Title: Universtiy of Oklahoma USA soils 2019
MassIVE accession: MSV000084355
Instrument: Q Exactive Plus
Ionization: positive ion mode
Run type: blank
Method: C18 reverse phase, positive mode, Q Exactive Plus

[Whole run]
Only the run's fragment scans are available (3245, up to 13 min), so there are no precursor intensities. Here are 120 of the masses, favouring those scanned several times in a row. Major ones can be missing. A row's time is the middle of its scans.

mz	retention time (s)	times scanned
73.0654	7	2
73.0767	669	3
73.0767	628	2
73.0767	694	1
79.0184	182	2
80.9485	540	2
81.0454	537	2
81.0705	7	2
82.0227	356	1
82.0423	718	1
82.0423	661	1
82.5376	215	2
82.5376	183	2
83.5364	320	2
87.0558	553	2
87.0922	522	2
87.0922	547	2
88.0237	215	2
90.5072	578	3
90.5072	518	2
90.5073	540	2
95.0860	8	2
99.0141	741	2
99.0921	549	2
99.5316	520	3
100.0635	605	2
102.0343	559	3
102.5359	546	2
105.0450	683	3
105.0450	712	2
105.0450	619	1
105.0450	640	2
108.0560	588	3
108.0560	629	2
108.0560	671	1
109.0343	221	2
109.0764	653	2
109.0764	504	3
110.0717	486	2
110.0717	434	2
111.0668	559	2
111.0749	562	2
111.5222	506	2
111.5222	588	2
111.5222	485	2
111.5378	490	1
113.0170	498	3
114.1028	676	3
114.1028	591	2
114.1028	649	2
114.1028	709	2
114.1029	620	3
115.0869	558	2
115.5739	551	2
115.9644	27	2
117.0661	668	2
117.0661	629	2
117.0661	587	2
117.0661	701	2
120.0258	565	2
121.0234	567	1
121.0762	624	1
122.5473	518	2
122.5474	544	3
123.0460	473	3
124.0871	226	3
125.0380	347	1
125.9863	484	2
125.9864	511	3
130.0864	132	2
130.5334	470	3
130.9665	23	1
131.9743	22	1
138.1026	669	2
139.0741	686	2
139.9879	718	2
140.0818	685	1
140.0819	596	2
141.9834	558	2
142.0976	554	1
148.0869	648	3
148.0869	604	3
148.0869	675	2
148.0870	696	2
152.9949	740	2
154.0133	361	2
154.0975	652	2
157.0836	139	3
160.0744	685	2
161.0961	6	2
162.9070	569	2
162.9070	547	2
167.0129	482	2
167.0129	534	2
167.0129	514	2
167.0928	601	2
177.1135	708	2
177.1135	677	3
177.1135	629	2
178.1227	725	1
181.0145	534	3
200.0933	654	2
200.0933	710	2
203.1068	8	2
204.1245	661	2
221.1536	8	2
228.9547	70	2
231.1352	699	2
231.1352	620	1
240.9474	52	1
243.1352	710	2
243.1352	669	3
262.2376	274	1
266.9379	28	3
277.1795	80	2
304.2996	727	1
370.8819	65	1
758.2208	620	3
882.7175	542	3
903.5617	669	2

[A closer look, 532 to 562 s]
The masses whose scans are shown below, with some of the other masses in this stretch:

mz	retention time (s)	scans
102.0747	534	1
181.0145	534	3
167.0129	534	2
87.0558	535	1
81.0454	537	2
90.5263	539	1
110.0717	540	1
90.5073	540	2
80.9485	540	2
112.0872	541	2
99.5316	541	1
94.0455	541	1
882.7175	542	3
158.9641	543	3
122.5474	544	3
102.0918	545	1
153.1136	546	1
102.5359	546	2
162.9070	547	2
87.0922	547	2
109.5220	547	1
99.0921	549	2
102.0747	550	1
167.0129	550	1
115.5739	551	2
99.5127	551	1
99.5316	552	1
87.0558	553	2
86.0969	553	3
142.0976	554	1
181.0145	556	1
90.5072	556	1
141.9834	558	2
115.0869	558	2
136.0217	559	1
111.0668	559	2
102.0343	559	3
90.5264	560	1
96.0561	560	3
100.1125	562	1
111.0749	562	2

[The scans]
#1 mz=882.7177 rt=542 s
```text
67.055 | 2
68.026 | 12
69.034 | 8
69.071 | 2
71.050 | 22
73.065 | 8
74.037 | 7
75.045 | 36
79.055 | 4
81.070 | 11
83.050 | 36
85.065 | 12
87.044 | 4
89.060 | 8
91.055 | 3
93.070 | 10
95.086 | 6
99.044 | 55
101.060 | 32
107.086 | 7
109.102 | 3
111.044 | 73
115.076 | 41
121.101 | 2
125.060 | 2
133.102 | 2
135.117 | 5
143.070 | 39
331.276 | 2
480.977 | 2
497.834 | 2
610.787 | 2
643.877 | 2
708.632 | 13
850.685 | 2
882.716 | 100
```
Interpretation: By mass alone: 143.070 C7H11O3+, 135.117 C10H15+, 115.076 C6H11O2+, 111.044 C6H7O2+, 107.086 C8H11+, 101.060 C5H9O2+, 99.044 C5H7O2+, 95.086 C7H11+, 93.070 C7H9+, 89.060 C4H9O2+, 87.044 C4H7O2+, 85.065 C5H9O+, 83.050 C5H7O+, 81.070 C6H9+, 79.055 C6H7+, 75.045 C3H7O2+, 73.065 C4H9O+, 71.050 C4H7O+, 69.034 C4H5O+.

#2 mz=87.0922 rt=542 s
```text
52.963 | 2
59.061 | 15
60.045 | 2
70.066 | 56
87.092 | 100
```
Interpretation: Tentatively Piperazine, C1CNCCN1 (C4H10N2, [M+H]+). Estimated probability 0.69.
Possible structures for C4H10N2 [M+H]+ (probability): Piperazine, C1CNCCN1: 0.69; pyrrolidin-3-amine, NC1CCNC1: 0.04; other: 0.27
Peak formulas, by exact mass: 59.061 C2H7N2+; 70.066 C4H8N+; 87.092 C4H11N2+ precursor

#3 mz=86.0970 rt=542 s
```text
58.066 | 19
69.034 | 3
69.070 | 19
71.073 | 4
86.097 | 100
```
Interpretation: Ion C5H12N+, likely [M+H]+ of C5H11N; structure open. Estimated probability 0.77.
Possible structures for C5H11N [M+H]+ (probability): 2-ethyl-3-methylaziridine, CCC1NC1C: 0.18; 2-ethyl-2-methylaziridine, CCC1(C)CN1: 0.13; Piperidine, C1CCNCC1: 0.12; 3-methylbut-3-en-2-amine, C=C(C)C(C)N: 0.09; 3-methylbut-1-en-1-amine, CC(C)C=CN: 0.08; other: 0.40
Peak formulas, by exact mass: 58.066 C3H8N+; 69.070 C5H9+; 86.097 C5H12N+ precursor

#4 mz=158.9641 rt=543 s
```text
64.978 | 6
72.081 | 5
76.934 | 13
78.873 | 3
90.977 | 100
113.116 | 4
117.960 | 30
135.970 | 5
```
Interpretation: Reads as salt cluster ion. Estimated probability 0.80.

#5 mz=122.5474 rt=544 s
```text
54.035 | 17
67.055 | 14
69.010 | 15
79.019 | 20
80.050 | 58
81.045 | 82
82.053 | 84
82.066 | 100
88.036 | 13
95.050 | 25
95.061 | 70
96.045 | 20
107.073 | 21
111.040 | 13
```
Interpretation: Unknown.

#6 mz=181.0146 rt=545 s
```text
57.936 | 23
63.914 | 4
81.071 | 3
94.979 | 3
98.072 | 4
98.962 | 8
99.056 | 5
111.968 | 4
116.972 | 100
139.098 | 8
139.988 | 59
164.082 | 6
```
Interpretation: Reads as inorganic or metal-containing ion. Estimated probability 0.80.

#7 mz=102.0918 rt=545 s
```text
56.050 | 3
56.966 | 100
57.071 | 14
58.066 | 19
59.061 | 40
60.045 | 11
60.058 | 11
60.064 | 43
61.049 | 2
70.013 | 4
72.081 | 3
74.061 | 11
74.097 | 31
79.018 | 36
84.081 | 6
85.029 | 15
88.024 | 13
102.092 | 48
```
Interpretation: The ion is C5H12NO+. A better scan would help confirm this.

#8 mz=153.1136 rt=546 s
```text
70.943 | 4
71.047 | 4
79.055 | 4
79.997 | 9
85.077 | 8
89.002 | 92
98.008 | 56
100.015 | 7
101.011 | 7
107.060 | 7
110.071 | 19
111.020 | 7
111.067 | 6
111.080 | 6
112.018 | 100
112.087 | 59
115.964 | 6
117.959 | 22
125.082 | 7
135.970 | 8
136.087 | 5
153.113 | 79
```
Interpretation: Tentative composition C7H13N4+.

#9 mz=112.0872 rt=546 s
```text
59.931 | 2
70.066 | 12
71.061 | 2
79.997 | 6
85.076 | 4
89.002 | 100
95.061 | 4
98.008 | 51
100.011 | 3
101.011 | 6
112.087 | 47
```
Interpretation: Ion C5H10N3+, likely [M+H]+ of C5H9N3; structure open. Some main peaks are unassigned, so the spectrum may be mixed.

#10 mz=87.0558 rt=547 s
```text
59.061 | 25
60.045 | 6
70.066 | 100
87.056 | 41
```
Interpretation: Tentative composition C3H7N2O+. The call may need more than this one scan.

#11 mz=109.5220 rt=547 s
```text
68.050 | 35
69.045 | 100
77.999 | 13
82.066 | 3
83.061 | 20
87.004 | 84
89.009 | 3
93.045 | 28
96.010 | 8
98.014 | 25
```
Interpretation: No confident match or formula.

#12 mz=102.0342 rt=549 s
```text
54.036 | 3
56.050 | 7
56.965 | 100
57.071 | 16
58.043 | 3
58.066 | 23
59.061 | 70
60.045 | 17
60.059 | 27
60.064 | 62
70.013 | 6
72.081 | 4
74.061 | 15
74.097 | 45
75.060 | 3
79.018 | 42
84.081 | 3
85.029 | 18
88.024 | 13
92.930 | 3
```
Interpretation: Unassigned.

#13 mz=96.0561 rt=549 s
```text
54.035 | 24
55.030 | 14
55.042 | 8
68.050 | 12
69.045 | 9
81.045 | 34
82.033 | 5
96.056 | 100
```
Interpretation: Tentative composition C4H6N3+. Estimated probability 0.70.
Possible structures for C4H5N3 [M+H]+ (probability): 2-aminopyrimidine, Nc1ncccn1: 0.14; other: 0.86
Peak formulas, by exact mass: 54.035 C3H4N+; 55.030 C2H3N2+; 69.045 C3H5N2+; 96.056 C4H6N3+ precursor

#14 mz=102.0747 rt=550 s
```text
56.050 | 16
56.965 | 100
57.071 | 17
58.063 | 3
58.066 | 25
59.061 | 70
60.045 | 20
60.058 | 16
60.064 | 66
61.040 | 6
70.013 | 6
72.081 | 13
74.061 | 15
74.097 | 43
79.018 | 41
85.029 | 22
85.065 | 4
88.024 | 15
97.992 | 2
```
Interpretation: Neutral losses: C2H2O to 60.064.

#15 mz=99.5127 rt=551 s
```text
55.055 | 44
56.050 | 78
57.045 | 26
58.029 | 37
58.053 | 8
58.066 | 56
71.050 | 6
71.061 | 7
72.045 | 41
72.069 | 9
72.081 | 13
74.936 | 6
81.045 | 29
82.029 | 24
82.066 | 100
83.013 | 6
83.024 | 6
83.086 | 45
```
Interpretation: No annotation.

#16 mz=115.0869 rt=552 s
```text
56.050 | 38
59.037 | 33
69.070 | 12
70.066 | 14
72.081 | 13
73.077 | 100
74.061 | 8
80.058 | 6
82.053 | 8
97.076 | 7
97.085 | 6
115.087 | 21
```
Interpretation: Candidate ion formulas, none certain: C5H11N2O+, score 0.89. If right, neutral C5H10N2O, [M+H]+. Under C5H11N2O+: fragments: 97.076 C5H9N2+, 74.061 C3H8NO+, 73.077 C3H9N2+, 72.081 C4H10N+, 70.066 C4H8N+, 56.050 C3H6N+. Neutral losses: C2H2O to 73.077, HNCO to 72.081, CH3NO to 70.066.

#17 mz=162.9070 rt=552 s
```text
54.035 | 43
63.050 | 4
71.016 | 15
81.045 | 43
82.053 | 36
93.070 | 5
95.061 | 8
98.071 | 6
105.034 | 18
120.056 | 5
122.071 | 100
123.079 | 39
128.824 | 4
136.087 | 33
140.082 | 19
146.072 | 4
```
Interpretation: Unknown.

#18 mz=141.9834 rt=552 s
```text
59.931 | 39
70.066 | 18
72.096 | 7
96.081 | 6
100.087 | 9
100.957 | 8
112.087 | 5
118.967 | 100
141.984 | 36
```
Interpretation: No confident match or formula.

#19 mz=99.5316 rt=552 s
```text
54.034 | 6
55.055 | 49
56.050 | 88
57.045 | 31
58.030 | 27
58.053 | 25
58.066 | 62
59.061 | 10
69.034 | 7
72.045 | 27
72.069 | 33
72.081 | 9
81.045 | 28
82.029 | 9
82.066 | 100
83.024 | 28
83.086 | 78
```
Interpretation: Unknown.

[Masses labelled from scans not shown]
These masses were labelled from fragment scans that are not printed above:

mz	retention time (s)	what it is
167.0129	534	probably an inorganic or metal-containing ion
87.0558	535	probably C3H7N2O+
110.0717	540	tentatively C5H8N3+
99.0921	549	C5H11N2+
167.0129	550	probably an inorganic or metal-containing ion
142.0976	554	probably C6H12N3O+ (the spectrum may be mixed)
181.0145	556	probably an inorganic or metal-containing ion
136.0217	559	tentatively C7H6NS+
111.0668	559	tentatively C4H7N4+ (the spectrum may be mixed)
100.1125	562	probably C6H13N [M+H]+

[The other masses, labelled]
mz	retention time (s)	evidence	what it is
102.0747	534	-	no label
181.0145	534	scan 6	probably an inorganic or metal-containing ion
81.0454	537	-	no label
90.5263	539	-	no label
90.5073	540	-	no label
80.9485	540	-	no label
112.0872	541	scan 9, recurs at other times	probably C5H9N3 [M+H]+ (the spectrum may be mixed) (perhaps background, or a peak's tail)
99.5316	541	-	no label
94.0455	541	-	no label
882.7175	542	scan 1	no label
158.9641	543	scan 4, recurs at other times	probably a salt cluster ion (perhaps background, or a peak's tail)
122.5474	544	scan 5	no label
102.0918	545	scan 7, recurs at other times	probably C5H12NO+ (perhaps background, or a peak's tail)
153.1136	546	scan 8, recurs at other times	tentatively C7H13N4+ (perhaps background, or a peak's tail)
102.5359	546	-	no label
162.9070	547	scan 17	no label
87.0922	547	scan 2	tentatively Piperazine, C4H10N2 [M+H]+
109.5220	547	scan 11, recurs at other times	no label (perhaps background, or a peak's tail)
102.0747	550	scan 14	no label
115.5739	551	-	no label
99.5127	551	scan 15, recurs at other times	no label (perhaps background, or a peak's tail)
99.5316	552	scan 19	no label
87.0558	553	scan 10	tentatively C3H7N2O+
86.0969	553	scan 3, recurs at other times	probably C5H11N [M+H]+ (perhaps background, or a peak's tail)
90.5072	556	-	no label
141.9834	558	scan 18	no label
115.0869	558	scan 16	no label
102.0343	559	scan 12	no label
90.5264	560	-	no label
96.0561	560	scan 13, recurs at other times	tentatively C4H6N3+ (perhaps background, or a peak's tail)
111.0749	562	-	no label